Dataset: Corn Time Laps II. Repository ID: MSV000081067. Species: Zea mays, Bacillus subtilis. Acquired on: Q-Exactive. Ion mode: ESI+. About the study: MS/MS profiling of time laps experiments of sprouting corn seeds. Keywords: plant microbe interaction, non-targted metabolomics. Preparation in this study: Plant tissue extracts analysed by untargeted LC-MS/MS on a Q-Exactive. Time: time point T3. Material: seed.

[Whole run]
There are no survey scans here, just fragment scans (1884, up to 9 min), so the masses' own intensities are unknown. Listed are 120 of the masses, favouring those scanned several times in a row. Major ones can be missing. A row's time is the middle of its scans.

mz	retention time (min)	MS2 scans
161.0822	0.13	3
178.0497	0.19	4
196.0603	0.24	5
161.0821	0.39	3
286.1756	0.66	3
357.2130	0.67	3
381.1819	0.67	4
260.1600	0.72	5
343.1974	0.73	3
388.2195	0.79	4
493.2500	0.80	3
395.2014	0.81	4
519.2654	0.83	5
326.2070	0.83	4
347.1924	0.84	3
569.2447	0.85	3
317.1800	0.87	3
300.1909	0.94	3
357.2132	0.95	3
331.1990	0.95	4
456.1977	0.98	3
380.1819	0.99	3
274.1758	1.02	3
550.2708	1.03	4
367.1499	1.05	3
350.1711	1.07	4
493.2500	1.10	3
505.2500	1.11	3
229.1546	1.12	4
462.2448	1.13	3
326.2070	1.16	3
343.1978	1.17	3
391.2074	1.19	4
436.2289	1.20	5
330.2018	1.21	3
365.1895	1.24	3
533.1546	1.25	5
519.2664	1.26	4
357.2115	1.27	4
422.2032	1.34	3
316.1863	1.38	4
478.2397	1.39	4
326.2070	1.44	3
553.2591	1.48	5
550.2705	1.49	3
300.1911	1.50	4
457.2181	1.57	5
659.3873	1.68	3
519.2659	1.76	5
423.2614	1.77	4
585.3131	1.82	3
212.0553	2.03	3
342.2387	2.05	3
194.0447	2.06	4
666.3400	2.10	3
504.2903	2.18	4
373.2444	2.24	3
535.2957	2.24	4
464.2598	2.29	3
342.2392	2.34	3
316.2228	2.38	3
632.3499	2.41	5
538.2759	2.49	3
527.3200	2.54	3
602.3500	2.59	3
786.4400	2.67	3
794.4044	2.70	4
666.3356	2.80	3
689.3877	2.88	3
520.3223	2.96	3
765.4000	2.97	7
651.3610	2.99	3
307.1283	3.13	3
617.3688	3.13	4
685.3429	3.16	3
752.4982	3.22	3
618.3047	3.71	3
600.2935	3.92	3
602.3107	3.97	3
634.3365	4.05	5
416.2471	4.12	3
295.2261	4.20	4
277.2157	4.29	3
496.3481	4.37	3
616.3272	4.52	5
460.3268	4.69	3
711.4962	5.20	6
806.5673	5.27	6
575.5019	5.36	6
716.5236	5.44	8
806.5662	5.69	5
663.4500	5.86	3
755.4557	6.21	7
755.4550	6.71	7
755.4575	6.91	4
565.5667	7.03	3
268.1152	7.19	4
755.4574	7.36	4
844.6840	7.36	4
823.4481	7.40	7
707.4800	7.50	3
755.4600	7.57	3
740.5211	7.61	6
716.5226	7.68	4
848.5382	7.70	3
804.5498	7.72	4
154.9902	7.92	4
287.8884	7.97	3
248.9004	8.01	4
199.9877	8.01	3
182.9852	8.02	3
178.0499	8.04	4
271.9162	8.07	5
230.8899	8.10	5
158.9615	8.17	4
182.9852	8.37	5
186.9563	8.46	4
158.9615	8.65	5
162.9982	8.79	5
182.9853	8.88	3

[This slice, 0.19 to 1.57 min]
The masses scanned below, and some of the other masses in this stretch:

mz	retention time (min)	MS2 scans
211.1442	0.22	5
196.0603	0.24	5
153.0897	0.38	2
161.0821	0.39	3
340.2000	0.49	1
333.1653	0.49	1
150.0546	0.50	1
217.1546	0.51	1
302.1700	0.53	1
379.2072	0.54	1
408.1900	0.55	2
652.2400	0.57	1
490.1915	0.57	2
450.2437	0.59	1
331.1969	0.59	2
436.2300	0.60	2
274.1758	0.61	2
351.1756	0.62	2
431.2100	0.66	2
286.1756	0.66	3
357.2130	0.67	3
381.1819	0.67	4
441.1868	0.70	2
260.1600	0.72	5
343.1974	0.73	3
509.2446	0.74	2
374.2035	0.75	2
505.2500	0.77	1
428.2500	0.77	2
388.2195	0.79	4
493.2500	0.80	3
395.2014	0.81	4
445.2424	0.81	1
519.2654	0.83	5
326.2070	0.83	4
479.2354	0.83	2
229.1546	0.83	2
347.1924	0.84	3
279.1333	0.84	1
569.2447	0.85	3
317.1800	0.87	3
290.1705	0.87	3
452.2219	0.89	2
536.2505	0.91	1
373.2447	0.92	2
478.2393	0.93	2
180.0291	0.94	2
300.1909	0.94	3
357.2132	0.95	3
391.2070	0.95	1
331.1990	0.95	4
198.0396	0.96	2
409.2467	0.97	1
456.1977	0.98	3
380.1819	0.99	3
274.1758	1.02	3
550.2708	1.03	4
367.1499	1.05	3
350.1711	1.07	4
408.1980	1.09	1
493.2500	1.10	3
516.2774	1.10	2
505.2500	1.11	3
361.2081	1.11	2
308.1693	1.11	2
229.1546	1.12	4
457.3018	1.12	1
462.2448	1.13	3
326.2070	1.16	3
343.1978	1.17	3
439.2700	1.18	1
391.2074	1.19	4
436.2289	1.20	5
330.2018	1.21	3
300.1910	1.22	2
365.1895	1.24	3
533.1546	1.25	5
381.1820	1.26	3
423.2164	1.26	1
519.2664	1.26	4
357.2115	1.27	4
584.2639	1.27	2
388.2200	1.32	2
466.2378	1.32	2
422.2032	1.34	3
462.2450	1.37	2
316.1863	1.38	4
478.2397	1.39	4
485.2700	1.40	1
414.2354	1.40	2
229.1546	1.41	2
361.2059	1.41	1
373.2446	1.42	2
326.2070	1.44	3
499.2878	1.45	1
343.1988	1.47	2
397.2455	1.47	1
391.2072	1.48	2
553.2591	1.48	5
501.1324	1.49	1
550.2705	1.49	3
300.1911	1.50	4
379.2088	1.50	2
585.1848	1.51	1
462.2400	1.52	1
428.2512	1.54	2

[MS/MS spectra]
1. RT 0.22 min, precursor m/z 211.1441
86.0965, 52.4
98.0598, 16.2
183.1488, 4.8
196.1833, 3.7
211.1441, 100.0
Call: C11H19N2O2+; most likely C11H18N2O2 as [M+H]+. No structure assigned. Likely class: Carboxylic acids and derivatives.
Peak formulas, by exact mass: 86.0965 = C5H12N+ | 98.0598 = C5H8NO+ | 183.1488 = C10H19N2O+ loss of CO | 211.1441 = C11H19N2O2+ (precursor)
Possible structures for C11H18N2O2 [M+H]+ (probability): Cyclo(proline-leucine), CC(C)CC1NC(=O)C2CCCN2C1=O (0.36) | something else (0.64)

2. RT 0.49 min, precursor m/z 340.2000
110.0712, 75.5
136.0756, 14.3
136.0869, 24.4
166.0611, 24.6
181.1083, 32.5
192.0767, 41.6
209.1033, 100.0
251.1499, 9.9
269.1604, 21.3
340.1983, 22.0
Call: C15H26N5O4+; most likely C15H25N5O4 as [M+H]+. No structure assigned. Likely class: Polypeptides.
Peak formulas, by exact mass: 110.0712 = C5H8N3+ | 136.0756 = C8H10NO+ | 136.0869 = C7H10N3+ | 166.0611 = C7H8N3O2+ | 181.1083 = C8H13N4O+ | 192.0767 = C9H10N3O2+ | 209.1033 = C9H13N4O2+ | 251.1499 = C12H19N4O2+ loss of C3H7NO2 | 269.1604 = C12H21N4O3+ loss of C3H5NO | 340.1983 = C15H26N5O4+ (precursor)
Possible structures for C15H25N5O4 [M+H]+ (probability): CCC(C)C(NC(=O)C(Cc1cnc[nH]1)NC(=O)C(C)N)C(=O)O (0.14) | CC(C)CC(NC(=O)C(Cc1cnc[nH]1)NC(=O)C(C)N)C(=O)O (0.13) | something else (0.73)

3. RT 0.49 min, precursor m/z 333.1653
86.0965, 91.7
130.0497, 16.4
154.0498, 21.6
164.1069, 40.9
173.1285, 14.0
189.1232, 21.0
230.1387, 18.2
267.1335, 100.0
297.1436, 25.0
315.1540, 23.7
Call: Ion formula C14H25N2O7+; adduct and structure open. Likely class: Carboxylic acids and derivatives.
Peak formulas, by exact mass: 86.0965 = C5H12N+ | 130.0497 = C5H8NO3+ | 154.0498 = C7H8NO3+ | 164.1069 = C10H14NO+ | 173.1285 = C8H17N2O2+ | 189.1232 = C8H17N2O3+ | 230.1387 = C11H20NO4+ | 267.1335 = C13H19N2O4+ | 297.1436 = C14H21N2O5+ loss of 2 H2O | 315.1540 = C14H23N2O6+ loss of H2O

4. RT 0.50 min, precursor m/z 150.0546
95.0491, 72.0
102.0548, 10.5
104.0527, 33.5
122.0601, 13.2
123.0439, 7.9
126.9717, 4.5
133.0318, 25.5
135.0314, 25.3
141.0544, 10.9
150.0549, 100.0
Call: C8H8NO2+; most likely C8H7NO2 as [M+H]+. No structure assigned.
Peak formulas, by exact mass: 95.0491 = C6H7O+ loss of C2HNO | 122.0601 = C7H8NO+ loss of CO | 123.0439 = C7H7O2+ loss of HCN | 135.0314 = C7H5NO2+• | 150.0549 = C8H8NO2+ (precursor)

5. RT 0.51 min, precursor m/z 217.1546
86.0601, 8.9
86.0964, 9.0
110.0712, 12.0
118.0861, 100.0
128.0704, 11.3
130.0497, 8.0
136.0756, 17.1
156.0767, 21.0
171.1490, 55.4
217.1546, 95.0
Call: C10H21N2O3+; most likely C10H20N2O3 as [M+H]+. No structure assigned. Likely class: Carboxylic acids and derivatives.
Peak formulas, by exact mass: 86.0601 = C4H8NO+ | 86.0964 = C5H12N+ | 118.0861 = C5H12NO2+ loss of C5H9NO | 128.0704 = C6H10NO2+ loss of C4H11NO | 130.0497 = C5H8NO3+ loss of C5H13N | 136.0756 = C8H10NO+ | 171.1490 = C9H19N2O+ loss of CH2O2 | 217.1546 = C10H21N2O3+ (precursor)

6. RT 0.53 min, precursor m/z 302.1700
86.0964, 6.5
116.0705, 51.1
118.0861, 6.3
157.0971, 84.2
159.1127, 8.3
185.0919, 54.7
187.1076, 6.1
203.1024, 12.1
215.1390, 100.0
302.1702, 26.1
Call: C13H24N3O5+; most likely C13H23N3O5 as [M+H]+. No structure assigned. Likely class: Carboxylic acids and derivatives.
Peak formulas, by exact mass: 86.0964 = C5H12N+ | 116.0705 = C5H10NO2+ | 118.0861 = C5H12NO2+ | 157.0971 = C7H13N2O2+ | 159.1127 = C7H15N2O2+ | 185.0919 = C8H13N2O3+ | 187.1076 = C8H15N2O3+ | 203.1024 = C8H15N2O4+ loss of C5H9NO | 215.1390 = C10H19N2O3+ loss of C3H5NO2 | 302.1702 = C13H24N3O5+ (precursor)
Possible structures for C13H23N3O5 [M+H]+ (probability): Ser-Pro-Val, CC(C)C(NC(=O)C1CCCN1C(=O)C(N)CO)C(=O)O (0.18) | Val-Ser-Pro, CC(C)C(N)C(=O)NC(CO)C(=O)N1CCCC1C(=O)O (0.04) | something else (0.78)

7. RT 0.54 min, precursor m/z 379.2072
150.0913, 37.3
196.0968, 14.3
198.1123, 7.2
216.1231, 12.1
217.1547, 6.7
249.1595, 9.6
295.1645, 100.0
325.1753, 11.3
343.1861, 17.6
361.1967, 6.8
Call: C16H31N2O8+; most likely C16H30N2O8 as [M+H]+. No structure assigned. Likely class: Carboxylic acids and derivatives.
Peak formulas, by exact mass: 150.0913 = C9H12NO+ | 196.0968 = C10H14NO3+ | 198.1123 = C10H16NO3+ | 216.1231 = C10H18NO4+ | 217.1547 = C10H21N2O3+ | 249.1595 = C14H21N2O2+ | 295.1645 = C15H23N2O4+ | 325.1753 = C16H25N2O5+ loss of 3 H2O | 343.1861 = C16H27N2O6+ loss of 2 H2O | 361.1967 = C16H29N2O7+ loss of H2O
Possible structures for C16H30N2O8 [M+H]+ (probability): CC(C)C(NC(=O)C(NCC(=O)C(O)C(O)C(O)CO)C(C)C)C(=O)O (in silico) (0.15) | CC(C)C(NC(=O)C(NCC1(O)OCC(O)C(O)C1O)C(C)C)C(=O)O (in silico) (0.04) | something else (0.81)

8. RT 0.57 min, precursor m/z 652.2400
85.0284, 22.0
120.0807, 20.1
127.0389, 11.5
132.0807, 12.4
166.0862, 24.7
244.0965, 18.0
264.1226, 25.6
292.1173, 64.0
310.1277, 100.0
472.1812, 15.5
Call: C27H42NO17+; most likely C27H41NO17 as [M+H]+. No structure assigned.
Peak formulas, by exact mass: 85.0284 = C4H5O2+ | 120.0807 = C8H10N+ | 127.0389 = C6H7O3+ | 132.0807 = C9H10N+ | 166.0862 = C9H12NO2+ | 244.0965 = C14H14NO3+ | 264.1226 = C14H18NO4+ | 292.1173 = C15H18NO5+ | 310.1277 = C15H20NO6+ | 472.1812 = C21H30NO11+

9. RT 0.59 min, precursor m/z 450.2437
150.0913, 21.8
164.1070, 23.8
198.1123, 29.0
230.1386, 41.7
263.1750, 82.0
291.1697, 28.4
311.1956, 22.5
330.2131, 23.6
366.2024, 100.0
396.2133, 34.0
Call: C19H36N3O9+; most likely C19H35N3O9 as [M+H]+. No structure assigned. Likely class: Carboxylic acids and derivatives.
Peak formulas, by exact mass: 150.0913 = C9H12NO+ | 164.1070 = C10H14NO+ | 198.1123 = C10H16NO3+ | 230.1386 = C11H20NO4+ | 291.1697 = C16H23N2O3+ | 311.1956 = C16H27N2O4+ | 366.2024 = C18H28N3O5+ | 396.2133 = C19H30N3O6+ loss of 3 H2O

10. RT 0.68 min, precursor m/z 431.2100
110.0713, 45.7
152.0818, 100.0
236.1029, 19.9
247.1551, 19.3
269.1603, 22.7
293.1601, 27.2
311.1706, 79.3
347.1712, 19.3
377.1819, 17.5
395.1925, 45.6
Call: C18H31N4O8+; most likely C18H30N4O8 as [M+H]+. No structure assigned. Likely class: Carboxylic acids and derivatives.
Peak formulas, by exact mass: 110.0713 = C5H8N3+ | 152.0818 = C7H10N3O+ | 236.1029 = C11H14N3O3+ | 269.1603 = C12H21N4O3+ | 377.1819 = C18H25N4O5+ loss of 3 H2O | 395.1925 = C18H27N4O6+ loss of 2 H2O
Possible structures for C18H30N4O8 [M+H]+ (probability): CC(C)CC(NC(=O)C(Cc1c[nH]cn1)NCC1(O)OC(CO)C(O)C1O)C(=O)O (in silico) (0.10) | CC(C)CC(NC(=O)C(Cc1cnc[nH]1)NC1OC(CO)C(O)C(O)C1O)C(=O)O (0.06) | something else (0.84)

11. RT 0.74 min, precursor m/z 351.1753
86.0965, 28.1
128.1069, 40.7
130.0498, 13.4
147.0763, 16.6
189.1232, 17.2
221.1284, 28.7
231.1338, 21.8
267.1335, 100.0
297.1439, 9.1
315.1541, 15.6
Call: C14H27N2O8+; most likely C14H26N2O8 as [M+H]+. No structure assigned. Likely class: Carboxylic acids and derivatives.
Peak formulas, by exact mass: 86.0965 = C5H12N+ | 128.1069 = C7H14NO+ | 130.0498 = C5H8NO3+ | 147.0763 = C5H11N2O3+ | 189.1232 = C8H17N2O3+ | 221.1284 = C12H17N2O2+ | 231.1338 = C10H19N2O4+ | 267.1335 = C13H19N2O4+ | 297.1439 = C14H21N2O5+ loss of 3 H2O | 315.1541 = C14H23N2O6+ loss of 2 H2O

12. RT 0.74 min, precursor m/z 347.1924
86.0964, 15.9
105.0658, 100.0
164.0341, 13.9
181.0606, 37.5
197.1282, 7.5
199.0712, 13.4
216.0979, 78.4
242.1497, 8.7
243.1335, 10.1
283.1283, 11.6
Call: C14H27N4O6+; most likely C14H26N4O6 as [M+H]+. No structure assigned. Likely class: Carboxylic acids and derivatives.
Peak formulas, by exact mass: 86.0964 = C5H12N+ | 105.0658 = C3H9N2O2+ | 164.0341 = C8H6NO3+ | 181.0606 = C8H9N2O3+ | 197.1282 = C10H17N2O2+ | 199.0712 = C8H11N2O4+ | 216.0979 = C8H14N3O4+ | 242.1497 = C11H20N3O3+ | 243.1335 = C11H19N2O4+ | 283.1283 = C13H19N2O5+

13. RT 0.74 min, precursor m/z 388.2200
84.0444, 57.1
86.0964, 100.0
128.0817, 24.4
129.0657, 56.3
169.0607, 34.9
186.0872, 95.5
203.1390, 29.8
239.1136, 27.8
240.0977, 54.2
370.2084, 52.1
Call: C16H30N5O6+; most likely C16H29N5O6 as [M+H]+. No structure assigned.
Peak formulas, by exact mass: 84.0444 = C4H6NO+ | 86.0964 = C5H12N+ | 128.0817 = C5H10N3O+ | 129.0657 = C5H9N2O2+ | 169.0607 = C7H9N2O3+ | 186.0872 = C7H12N3O3+ | 203.1390 = C9H19N2O3+ | 239.1136 = C10H15N4O3+ | 240.0977 = C10H14N3O4+ | 370.2084 = C16H28N5O5+ loss of H2O
Possible structures for C16H29N5O6 [M+H]+ (probability): Gln-Gln-Leu, CC(C)CC(NC(=O)C(CCC(N)=O)NC(=O)C(N)CCC(N)=O)C(=O)O (0.28) | Gln-Gln-Ile, CCC(C)C(NC(=O)C(CCC(N)=O)NC(=O)C(N)CCC(N)=O)C(=O)O (0.15) | something else (0.57)

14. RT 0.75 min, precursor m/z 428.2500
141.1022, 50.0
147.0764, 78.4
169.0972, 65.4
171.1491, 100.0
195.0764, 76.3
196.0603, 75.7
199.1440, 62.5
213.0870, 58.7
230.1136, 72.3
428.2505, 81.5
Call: C19H34N5O6+; most likely C19H33N5O6 as [M+H]+. No structure assigned.
Peak formulas, by exact mass: 141.1022 = C7H13N2O+ | 147.0764 = C5H11N2O3+ | 169.0972 = C8H13N2O2+ | 171.1491 = C9H19N2O+ | 195.0764 = C9H11N2O3+ | 199.1440 = C10H19N2O2+ | 213.0870 = C9H13N2O4+ | 230.1136 = C9H16N3O4+ | 428.2505 = C19H34N5O6+ (precursor)

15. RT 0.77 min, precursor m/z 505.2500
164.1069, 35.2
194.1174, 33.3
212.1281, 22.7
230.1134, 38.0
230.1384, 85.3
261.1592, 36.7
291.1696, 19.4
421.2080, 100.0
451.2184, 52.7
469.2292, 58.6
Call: C21H37N4O10+; most likely C21H36N4O10 as [M+H]+. No structure assigned.
Peak formulas, by exact mass: 164.1069 = C10H14NO+ | 194.1174 = C11H16NO2+ | 212.1281 = C11H18NO3+ | 230.1134 = C9H16N3O4+ | 230.1384 = C11H20NO4+ | 261.1592 = C15H21N2O2+ | 291.1696 = C16H23N2O3+ | 451.2184 = C21H31N4O7+ loss of 3 H2O | 469.2292 = C21H33N4O8+ loss of 2 H2O

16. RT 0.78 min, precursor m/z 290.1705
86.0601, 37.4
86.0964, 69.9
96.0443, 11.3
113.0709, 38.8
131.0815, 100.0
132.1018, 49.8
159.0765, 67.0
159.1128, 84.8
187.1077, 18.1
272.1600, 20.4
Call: C12H24N3O5+; most likely C12H23N3O5 as [M+H]+. No structure assigned. Likely class: Carboxylic acids and derivatives.
Peak formulas, by exact mass: 86.0601 = C4H8NO+ | 86.0964 = C5H12N+ | 96.0443 = C5H6NO+ | 113.0709 = C5H9N2O+ | 131.0815 = C5H11N2O2+ | 132.1018 = C6H14NO2+ | 159.0765 = C6H11N2O3+ | 159.1128 = C7H15N2O2+ | 187.1077 = C8H15N2O3+ | 272.1600 = C12H22N3O4+ loss of H2O
Possible structures for C12H23N3O5 [M+H]+ (probability): Gly-Thr-Leu, CC(C)CC(NC(=O)C(NC(=O)CN)C(C)O)C(=O)O (0.12) | Ser-Ala-Leu, CC(C)CC(NC(=O)C(C)NC(=O)C(N)CO)C(=O)O (0.03) | something else (0.85)

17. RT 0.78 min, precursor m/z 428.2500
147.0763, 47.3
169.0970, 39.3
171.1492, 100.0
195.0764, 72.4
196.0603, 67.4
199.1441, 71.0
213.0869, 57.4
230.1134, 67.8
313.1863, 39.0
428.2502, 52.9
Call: C19H34N5O6+; most likely C19H33N5O6 as [M+H]+. No structure assigned.
Peak formulas, by exact mass: 147.0763 = C5H11N2O3+ | 169.0970 = C8H13N2O2+ | 171.1492 = C9H19N2O+ | 195.0764 = C9H11N2O3+ | 199.1441 = C10H19N2O2+ | 213.0869 = C9H13N2O4+ | 230.1134 = C9H16N3O4+ | 313.1863 = C14H25N4O4+ | 428.2502 = C19H34N5O6+ (precursor)

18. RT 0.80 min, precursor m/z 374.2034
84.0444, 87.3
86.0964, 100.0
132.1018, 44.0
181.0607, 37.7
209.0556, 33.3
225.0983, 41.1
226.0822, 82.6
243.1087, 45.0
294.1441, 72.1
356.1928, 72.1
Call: C15H28N5O6+; most likely C15H27N5O6 as [M+H]+. No structure assigned. Likely class: Polypeptides.
Peak formulas, by exact mass: 84.0444 = C4H6NO+ | 86.0964 = C5H12N+ | 132.1018 = C6H14NO2+ | 181.0607 = C8H9N2O3+ | 225.0983 = C9H13N4O3+ | 226.0822 = C9H12N3O4+ | 243.1087 = C9H15N4O4+ | 294.1441 = C14H20N3O4+ | 356.1928 = C15H26N5O5+ loss of H2O

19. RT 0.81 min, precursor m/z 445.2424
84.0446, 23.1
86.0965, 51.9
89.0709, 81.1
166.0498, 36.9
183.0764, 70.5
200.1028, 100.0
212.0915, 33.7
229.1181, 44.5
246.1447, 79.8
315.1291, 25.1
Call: C18H33N6O7+; most likely C18H32N6O7 as [M+H]+. No structure assigned. Likely class: Polypeptides.
Peak formulas, by exact mass: 84.0446 = C4H6NO+ | 86.0965 = C5H12N+ | 89.0709 = C3H9N2O+ | 166.0498 = C8H8NO3+ | 183.0764 = C8H11N2O3+ | 200.1028 = C8H14N3O3+ | 246.1447 = C10H20N3O4+ | 315.1291 = C12H19N4O6+

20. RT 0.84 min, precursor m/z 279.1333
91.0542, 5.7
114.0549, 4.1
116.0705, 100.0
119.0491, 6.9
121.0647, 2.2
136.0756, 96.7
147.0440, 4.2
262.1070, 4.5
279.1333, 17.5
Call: Ion formula C14H19N2O4+; adduct and structure open. Likely class: Carboxylic acids and derivatives. Possibly formed in the source.
Peak formulas, by exact mass: 91.0542 = C7H7+ | 114.0549 = C5H8NO2+ | 116.0705 = C5H10NO2+ | 119.0491 = C8H7O+ | 136.0756 = C8H10NO+ | 147.0440 = C9H7O2+ | 262.1070 = C14H16NO4+ loss of NH3 | 279.1333 = C14H19N2O4+ (precursor)

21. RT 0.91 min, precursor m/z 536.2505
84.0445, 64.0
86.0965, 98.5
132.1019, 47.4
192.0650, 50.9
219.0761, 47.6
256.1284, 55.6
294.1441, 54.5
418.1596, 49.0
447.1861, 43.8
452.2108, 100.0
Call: Small ions: 86.0965 C5H12N+, 84.0445 C4H6NO+. No formula scored well. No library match.

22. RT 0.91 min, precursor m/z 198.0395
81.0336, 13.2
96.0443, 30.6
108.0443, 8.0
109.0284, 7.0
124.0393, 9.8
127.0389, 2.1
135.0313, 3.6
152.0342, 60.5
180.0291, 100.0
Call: C8H8NO5+; most likely C8H7NO5 as [M+H]+. No structure assigned.
Peak formulas, by exact mass: 81.0336 = C5H5O+ | 96.0443 = C5H6NO+ | 108.0443 = C6H6NO+ loss of C2H2O4 | 109.0284 = C6H5O2+ loss of C2H3NO3 | 124.0393 = C6H6NO2+ loss of C2H2O3 | 152.0342 = C7H6NO3+ loss of CH2O2 | 180.0291 = C8H6NO4+ loss of H2O
Possible structures for C8H7NO5 [M+H]+ (probability): TRIBOA, O=C1C(O)Oc2cc(O)ccc2N1O (0.20) | something else (0.80)

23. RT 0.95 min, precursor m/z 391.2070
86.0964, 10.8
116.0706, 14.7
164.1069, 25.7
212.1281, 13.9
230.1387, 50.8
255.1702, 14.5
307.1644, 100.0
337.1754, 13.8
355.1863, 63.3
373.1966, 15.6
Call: C17H31N2O8+; most likely C17H30N2O8 as [M+H]+. No structure assigned. Likely class: Carboxylic acids and derivatives.
Peak formulas, by exact mass: 86.0964 = C5H12N+ | 116.0706 = C5H10NO2+ | 164.1069 = C10H14NO+ | 212.1281 = C11H18NO3+ | 230.1387 = C11H20NO4+ | 255.1702 = C13H23N2O3+ | 307.1644 = C16H23N2O4+ | 337.1754 = C17H25N2O5+ loss of 3 H2O | 355.1863 = C17H27N2O6+ loss of 2 H2O | 373.1966 = C17H29N2O7+ loss of H2O
Possible structures for C17H30N2O8 [M+H]+ (probability): CC(C)CC(NCC(=O)C(O)C(O)C(O)CO)C(=O)N1CCCC1C(=O)O (in silico) (0.15) | something else (0.85)

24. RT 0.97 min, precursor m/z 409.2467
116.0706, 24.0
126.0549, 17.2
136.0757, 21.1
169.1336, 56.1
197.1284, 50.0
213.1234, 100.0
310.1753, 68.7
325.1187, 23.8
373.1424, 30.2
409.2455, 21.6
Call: C20H33N4O5+; most likely C20H32N4O5 as [M+H]+. No structure assigned. Likely class: Polypeptides.
Peak formulas, by exact mass: 116.0706 = C5H10NO2+ | 126.0549 = C6H8NO2+ | 136.0757 = C8H10NO+ | 169.1336 = C9H17N2O+ | 197.1284 = C10H17N2O2+ | 213.1234 = C10H17N2O3+ | 310.1753 = C15H24N3O4+ loss of C5H9NO | 409.2455 = C20H33N4O5+ (precursor)
Possible structures for C20H32N4O5 [M+H]+ (probability): CC(C)C(N)C(=O)N1CCCC1C(=O)N1CCCC1C(=O)N1CCCC1C(=O)O (in silico) (0.22) | something else (0.78)

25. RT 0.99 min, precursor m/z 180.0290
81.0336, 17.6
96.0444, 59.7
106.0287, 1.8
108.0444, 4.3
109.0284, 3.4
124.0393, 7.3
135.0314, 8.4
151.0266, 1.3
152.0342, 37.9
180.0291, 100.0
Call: Appears at about the same time as scan 22, and the two masses fit one molecule, C8H7NO5, as [M+H]+ there and [M+H-H2O]+ here. So this ion is probably C8H6NO4+.
Peak formulas, by exact mass: 81.0336 = C5H5O+ loss of C3HNO3 | 96.0444 = C5H6NO+ loss of C3O3 | 108.0444 = C6H6NO+ loss of C2O3 | 109.0284 = C6H5O2+ loss of C2HNO2 | 124.0393 = C6H6NO2+ loss of C2O2 | 135.0314 = C7H5NO2+• | 152.0342 = C7H6NO3+ loss of CO | 180.0291 = C8H6NO4+ (precursor)
Possible structures for C8H5NO4 [M+H]+ (probability): 7-hydroxy-4H-1,4-benzoxazine-2,3-dione, O=c1[nH]c2ccc(O)cc2oc1=O (0.28) | something else (0.72)

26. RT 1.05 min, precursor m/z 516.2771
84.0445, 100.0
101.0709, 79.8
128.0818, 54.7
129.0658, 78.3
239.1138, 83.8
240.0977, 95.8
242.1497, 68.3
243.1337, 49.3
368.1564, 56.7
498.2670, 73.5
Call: C21H38N7O8+; most likely C21H37N7O8 as [M+H]+. No structure assigned. Likely class: Polypeptides.
Peak formulas, by exact mass: 84.0445 = C4H6NO+ | 101.0709 = C4H9N2O+ | 128.0818 = C5H10N3O+ | 129.0658 = C5H9N2O2+ | 242.1497 = C11H20N3O3+ | 368.1564 = C15H22N5O6+ | 498.2670 = C21H36N7O7+ loss of H2O
Possible structures for C21H37N7O8 [M+H]+ (probability): CC(C)CC(NC(=O)C(CCC(N)=O)NC(=O)C(CCC(N)=O)NC(=O)C(N)CCC(N)=O)C(=O)O (in silico) (0.07) | CCC(C)C(NC(=O)C(CCC(N)=O)NC(=O)C(CCC(N)=O)NC(=O)C(N)CCC(N)=O)C(=O)O (in silico) (0.05) | something else (0.88)

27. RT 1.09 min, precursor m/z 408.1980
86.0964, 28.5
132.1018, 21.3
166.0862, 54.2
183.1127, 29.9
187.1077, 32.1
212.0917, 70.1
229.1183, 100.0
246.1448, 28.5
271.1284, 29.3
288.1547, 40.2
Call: C16H30N3O9+; most likely C16H29N3O9 as [M+H]+. No structure assigned.
Peak formulas, by exact mass: 86.0964 = C5H12N+ | 132.1018 = C6H14NO2+ | 166.0862 = C9H12NO2+ | 183.1127 = C9H15N2O2+ | 187.1077 = C8H15N2O3+ | 212.0917 = C10H14NO4+ | 229.1183 = C10H17N2O4+ | 246.1448 = C10H20N3O4+ | 271.1284 = C12H19N2O5+ | 288.1547 = C12H22N3O5+
Possible structures for C16H29N3O9 [M+H]+ (probability): CC(C)CC(NC(=O)C(N)CC(=O)NC1OC(CO)C(O)C(O)C1O)C(=O)O (in silico) (0.11) | CCC(C)C(NC(=O)C(N)CC(=O)NC1OC(CO)C(O)C(O)C1O)C(=O)O (in silico) (0.04) | something else (0.85)

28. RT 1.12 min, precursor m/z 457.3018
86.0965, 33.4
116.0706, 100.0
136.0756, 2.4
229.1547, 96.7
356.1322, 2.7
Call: Ion formula C22H41N4O6+; adduct and structure open. Likely class: Carboxylic acids and derivatives.
Peak formulas, by exact mass: 86.0965 = C5H12N+ | 116.0706 = C5H10NO2+ | 229.1547 = C11H21N2O3+

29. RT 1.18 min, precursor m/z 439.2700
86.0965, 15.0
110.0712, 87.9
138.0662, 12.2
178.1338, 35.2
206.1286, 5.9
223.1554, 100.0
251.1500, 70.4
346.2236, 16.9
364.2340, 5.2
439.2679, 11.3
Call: C20H35N6O5+; most likely C20H34N6O5 as [M+H]+. No structure assigned. Likely class: Polypeptides.
Peak formulas, by exact mass: 86.0965 = C5H12N+ | 110.0712 = C5H8N3+ | 138.0662 = C6H8N3O+ | 178.1338 = C10H16N3+ | 206.1286 = C11H16N3O+ | 251.1500 = C12H19N4O2+ | 346.2236 = C18H28N5O2+ loss of C2H7NO3 | 364.2340 = C18H30N5O3+ loss of C2H5NO2 | 439.2679 = C20H35N6O5+ (precursor)

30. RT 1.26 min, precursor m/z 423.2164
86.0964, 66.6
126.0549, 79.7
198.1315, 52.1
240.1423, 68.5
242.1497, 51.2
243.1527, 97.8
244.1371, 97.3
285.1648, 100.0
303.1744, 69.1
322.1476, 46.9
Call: Tentative composition C17H32N3O9+. What was isolated is the M+1 isotope of that ion.

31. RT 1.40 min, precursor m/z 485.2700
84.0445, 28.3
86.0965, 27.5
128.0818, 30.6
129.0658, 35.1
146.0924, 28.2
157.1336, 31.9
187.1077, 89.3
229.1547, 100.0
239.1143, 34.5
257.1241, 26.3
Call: C21H37N6O7+; most likely C21H36N6O7 as [M+H]+. No structure assigned.
Peak formulas, by exact mass: 84.0445 = C4H6NO+ | 86.0965 = C5H12N+ | 128.0818 = C5H10N3O+ | 129.0658 = C5H9N2O2+ | 146.0924 = C5H12N3O2+ | 157.1336 = C8H17N2O+ | 187.1077 = C8H15N2O3+ | 229.1547 = C11H21N2O3+ | 239.1143 = C10H15N4O3+ | 257.1241 = C10H17N4O4+

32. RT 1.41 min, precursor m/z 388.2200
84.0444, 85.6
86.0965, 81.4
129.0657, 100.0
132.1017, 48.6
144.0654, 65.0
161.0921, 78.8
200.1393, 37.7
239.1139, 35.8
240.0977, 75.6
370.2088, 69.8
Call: C16H30N5O6+; most likely C16H29N5O6 as [M+H]+. No structure assigned.
Peak formulas, by exact mass: 84.0444 = C4H6NO+ | 86.0965 = C5H12N+ | 129.0657 = C5H9N2O2+ | 132.1017 = C6H14NO2+ | 144.0654 = C6H10NO3+ | 161.0921 = C6H13N2O3+ | 200.1393 = C9H18N3O2+ | 239.1139 = C10H15N4O3+ | 240.0977 = C10H14N3O4+ | 370.2088 = C16H28N5O5+ loss of H2O

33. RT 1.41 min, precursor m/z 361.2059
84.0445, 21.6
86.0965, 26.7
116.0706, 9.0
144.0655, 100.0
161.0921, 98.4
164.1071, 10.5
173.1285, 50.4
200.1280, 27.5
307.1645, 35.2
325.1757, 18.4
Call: C15H29N4O6+; most likely C15H28N4O6 as [M+H]+. No structure assigned. This scan alone may not settle the call.
Peak formulas, by exact mass: 84.0445 = C4H6NO+ | 86.0965 = C5H12N+ | 116.0706 = C5H10NO2+ | 144.0655 = C6H10NO3+ | 161.0921 = C6H13N2O3+ | 164.1071 = C10H14NO+ | 173.1285 = C8H17N2O2+ | 200.1280 = C10H18NO3+

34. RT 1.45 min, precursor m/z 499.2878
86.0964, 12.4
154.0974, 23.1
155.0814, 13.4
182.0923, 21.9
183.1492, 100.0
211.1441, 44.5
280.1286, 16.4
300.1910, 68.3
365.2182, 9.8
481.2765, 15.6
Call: C22H39N6O7+; most likely C22H38N6O7 as [M+H]+. No structure assigned. Likely class: Polypeptides.
Peak formulas, by exact mass: 86.0964 = C5H12N+ | 154.0974 = C7H12N3O+ | 155.0814 = C7H11N2O2+ | 182.0923 = C8H12N3O2+ | 183.1492 = C10H19N2O+ | 211.1441 = C11H19N2O2+ | 280.1286 = C13H18N3O4+ | 300.1910 = C14H26N3O4+ | 365.2182 = C18H29N4O4+ | 481.2765 = C22H37N6O6+ loss of H2O
Possible structures for C22H38N6O7 [M+H]+ (probability): CC(C)CC(NC(=O)C1CCCN1C(=O)C(C)NC(=O)C(N)CCC(N)=O)C(=O)NC(C)C(=O)O (in silico) (0.11) | something else (0.89)

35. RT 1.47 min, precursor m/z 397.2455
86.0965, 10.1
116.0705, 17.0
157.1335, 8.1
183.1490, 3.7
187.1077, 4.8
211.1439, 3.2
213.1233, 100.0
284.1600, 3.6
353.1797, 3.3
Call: C19H33N4O5+; most likely C19H32N4O5 as [M+H]+. No structure assigned. Likely class: Polypeptides.
Peak formulas, by exact mass: 86.0965 = C5H12N+ | 116.0705 = C5H10NO2+ | 157.1335 = C8H17N2O+ | 187.1077 = C8H15N2O3+ | 213.1233 = C10H17N2O3+
Possible structures for C19H32N4O5 [M+H]+ (probability): CCC(C)C(N)C(=O)NC(C)C(=O)N1CCCC1C(=O)N1CCCC1C(=O)O (in silico) (0.06) | CC(C)CC(N)C(=O)NC(C)C(=O)N1CCCC1C(=O)N1CCCC1C(=O)O (in silico) (0.06) | something else (0.88)

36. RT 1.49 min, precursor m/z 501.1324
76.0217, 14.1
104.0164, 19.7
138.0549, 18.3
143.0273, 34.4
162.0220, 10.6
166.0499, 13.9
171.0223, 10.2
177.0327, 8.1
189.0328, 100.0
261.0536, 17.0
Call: Tentative composition C19H25N4O10S+.
Peak formulas, by exact mass: 76.0217 = C2H6NS+ | 104.0164 = C3H6NOS+ | 138.0549 = C7H8NO2+ | 143.0273 = C5H7N2OS+ | 162.0220 = C5H8NO3S+ | 166.0499 = C8H8NO3+

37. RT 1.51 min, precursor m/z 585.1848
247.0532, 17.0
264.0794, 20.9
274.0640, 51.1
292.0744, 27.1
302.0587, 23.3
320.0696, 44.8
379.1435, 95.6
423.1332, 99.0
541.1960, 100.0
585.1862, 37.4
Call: Losses from the precursor: CO2 to 541.1960, C6H10O5 to 423.1332. No formula scored well. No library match.

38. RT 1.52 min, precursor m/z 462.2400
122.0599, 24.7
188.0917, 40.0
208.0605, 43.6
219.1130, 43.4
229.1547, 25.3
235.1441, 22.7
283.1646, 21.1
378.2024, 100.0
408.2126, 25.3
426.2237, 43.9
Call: Tentative composition C20H36N3O9+. This scan alone may not settle the call.
Peak formulas, by exact mass: 122.0599 = C7H8NO+ | 188.0917 = C8H14NO4+ | 208.0605 = C10H10NO4+ | 219.1130 = C12H15N2O2+ | 229.1547 = C11H21N2O3+ | 235.1441 = C13H19N2O2+ | 283.1646 = C14H23N2O4+ | 378.2024 = C19H28N3O5+ | 408.2126 = C20H30N3O6+ loss of 3 H2O | 426.2237 = C20H32N3O7+ loss of 2 H2O

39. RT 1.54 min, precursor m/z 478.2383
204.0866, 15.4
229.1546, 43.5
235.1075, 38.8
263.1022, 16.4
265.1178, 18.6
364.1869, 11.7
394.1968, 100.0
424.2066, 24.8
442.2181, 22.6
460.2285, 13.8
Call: Tentative composition C20H36N3O10+.
Peak formulas, by exact mass: 204.0866 = C8H14NO5+ | 229.1546 = C11H21N2O3+ | 235.1075 = C12H15N2O3+ | 364.1869 = C18H26N3O5+ | 394.1968 = C19H28N3O6+ | 424.2066 = C20H30N3O7+ loss of 3 H2O | 442.2181 = C20H32N3O8+ loss of 2 H2O | 460.2285 = C20H34N3O9+ loss of H2O
Possible structures for C20H35N3O10 [M+H]+ (probability): CC(C)CC(NC(=O)C1CCCN1C(=O)C(CO)NCC(=O)C(O)C(O)C(O)CO)C(=O)O (in silico) (0.06) | CCC(C)C(NC(=O)C1CCCN1C(=O)C(CO)NCC(=O)C(O)C(O)C(O)CO)C(=O)O (in silico) (0.04) | something else (0.90)

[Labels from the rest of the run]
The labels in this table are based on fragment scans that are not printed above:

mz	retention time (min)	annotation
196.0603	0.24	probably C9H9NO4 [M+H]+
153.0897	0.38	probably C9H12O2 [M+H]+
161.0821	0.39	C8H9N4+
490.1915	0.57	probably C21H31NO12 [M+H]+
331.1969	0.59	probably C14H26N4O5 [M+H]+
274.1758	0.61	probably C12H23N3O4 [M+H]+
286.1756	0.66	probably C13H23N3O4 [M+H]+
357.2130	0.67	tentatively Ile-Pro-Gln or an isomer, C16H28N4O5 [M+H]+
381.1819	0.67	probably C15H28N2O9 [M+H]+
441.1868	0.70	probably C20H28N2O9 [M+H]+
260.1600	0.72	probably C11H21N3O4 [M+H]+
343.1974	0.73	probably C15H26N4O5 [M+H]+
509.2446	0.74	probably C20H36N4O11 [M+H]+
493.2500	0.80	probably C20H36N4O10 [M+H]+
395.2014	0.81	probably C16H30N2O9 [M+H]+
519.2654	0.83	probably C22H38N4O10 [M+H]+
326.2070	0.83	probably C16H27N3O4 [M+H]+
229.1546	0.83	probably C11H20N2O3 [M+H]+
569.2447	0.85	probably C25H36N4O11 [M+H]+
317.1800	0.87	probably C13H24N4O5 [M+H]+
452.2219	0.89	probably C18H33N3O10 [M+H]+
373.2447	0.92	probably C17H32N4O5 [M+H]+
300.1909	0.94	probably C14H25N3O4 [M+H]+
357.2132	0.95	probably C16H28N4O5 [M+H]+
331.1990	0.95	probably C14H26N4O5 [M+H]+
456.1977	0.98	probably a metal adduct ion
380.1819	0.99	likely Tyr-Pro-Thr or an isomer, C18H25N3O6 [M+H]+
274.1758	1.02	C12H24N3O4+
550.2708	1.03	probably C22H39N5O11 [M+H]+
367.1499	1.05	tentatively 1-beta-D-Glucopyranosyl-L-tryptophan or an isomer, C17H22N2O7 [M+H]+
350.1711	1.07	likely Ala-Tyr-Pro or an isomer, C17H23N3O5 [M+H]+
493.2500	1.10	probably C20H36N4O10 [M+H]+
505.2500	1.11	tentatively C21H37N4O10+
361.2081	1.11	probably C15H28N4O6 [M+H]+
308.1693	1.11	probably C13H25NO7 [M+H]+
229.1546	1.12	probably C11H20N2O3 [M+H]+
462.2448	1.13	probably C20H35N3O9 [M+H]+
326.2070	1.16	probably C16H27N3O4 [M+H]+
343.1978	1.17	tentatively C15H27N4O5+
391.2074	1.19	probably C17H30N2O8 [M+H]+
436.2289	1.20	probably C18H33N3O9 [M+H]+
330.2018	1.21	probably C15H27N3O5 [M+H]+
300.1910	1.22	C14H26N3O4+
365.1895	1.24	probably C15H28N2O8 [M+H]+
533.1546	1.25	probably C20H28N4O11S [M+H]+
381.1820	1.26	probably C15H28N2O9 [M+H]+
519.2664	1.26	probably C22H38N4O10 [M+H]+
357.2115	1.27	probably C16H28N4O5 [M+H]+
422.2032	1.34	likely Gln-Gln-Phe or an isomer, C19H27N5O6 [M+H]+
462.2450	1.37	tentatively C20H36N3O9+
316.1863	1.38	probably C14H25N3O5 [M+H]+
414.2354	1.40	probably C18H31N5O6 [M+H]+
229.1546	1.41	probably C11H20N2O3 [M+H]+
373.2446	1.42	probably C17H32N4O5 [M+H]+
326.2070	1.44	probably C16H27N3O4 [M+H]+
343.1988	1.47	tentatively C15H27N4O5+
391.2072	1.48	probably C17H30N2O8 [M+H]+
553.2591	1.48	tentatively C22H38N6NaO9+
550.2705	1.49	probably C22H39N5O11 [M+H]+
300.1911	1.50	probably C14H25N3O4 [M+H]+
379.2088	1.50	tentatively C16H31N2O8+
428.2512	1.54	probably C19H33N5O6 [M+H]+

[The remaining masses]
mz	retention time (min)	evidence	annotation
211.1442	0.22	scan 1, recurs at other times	probably C11H18N2O2 [M+H]+ (perhaps background, or a peak's tail)
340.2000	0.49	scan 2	probably C15H25N5O4 [M+H]+
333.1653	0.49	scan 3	C14H25N2O7+
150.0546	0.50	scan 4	probably C8H7NO2 [M+H]+
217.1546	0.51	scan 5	probably C10H20N2O3 [M+H]+
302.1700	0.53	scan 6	probably C13H23N3O5 [M+H]+
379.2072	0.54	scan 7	probably C16H30N2O8 [M+H]+
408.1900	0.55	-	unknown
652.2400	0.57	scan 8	probably C27H41NO17 [M+H]+
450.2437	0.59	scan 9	probably C19H35N3O9 [M+H]+
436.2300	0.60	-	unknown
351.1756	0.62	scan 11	probably C14H26N2O8 [M+H]+
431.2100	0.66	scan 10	probably C18H30N4O8 [M+H]+
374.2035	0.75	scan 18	probably C15H27N5O6 [M+H]+
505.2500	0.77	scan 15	probably C21H36N4O10 [M+H]+
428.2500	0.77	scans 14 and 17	probably C19H33N5O6 [M+H]+
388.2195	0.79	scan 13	probably C16H29N5O6 [M+H]+
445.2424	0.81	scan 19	probably C18H32N6O7 [M+H]+
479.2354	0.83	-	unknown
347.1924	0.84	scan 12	probably C14H26N4O6 [M+H]+
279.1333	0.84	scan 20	C14H19N2O4+
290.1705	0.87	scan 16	probably C12H23N3O5 [M+H]+
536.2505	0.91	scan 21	unknown
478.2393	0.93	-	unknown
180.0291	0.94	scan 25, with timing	probably [M+H-H2O]+ of the molecule that gives 198.0396 (C8H7NO5)
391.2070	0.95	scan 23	probably C17H30N2O8 [M+H]+
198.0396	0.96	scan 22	probably C8H7NO5 [M+H]+
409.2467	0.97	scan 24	probably C20H32N4O5 [M+H]+
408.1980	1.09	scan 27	probably C16H29N3O9 [M+H]+
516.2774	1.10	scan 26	probably C21H37N7O8 [M+H]+
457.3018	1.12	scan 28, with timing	probably [2M+H]+ of the molecule that gives 229.1546 (C11H20N2O3)
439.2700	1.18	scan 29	probably C20H34N6O5 [M+H]+
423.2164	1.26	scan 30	perhaps an isotope peak of C17H32N3O9+
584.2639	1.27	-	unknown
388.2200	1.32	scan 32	probably C16H29N5O6 [M+H]+
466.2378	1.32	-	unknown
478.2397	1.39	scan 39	tentatively C20H36N3O10+
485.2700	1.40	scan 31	probably C21H36N6O7 [M+H]+
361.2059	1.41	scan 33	probably C15H28N4O6 [M+H]+
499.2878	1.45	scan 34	probably C22H38N6O7 [M+H]+
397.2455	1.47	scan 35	probably C19H32N4O5 [M+H]+
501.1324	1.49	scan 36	tentatively C19H25N4O10S+
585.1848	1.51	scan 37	unknown
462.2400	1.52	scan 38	tentatively C20H36N3O9+

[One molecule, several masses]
- At 0.96 min, 2 masses probably come from one molecule, C8H7NO5: 198.0396 [M+H]+ and 180.0291 [M+H-H2O]+.
- At 1.12 min, 2 masses probably come from one molecule, C11H20N2O3: 229.1546 [M+H]+ and 457.3018 [2M+H]+.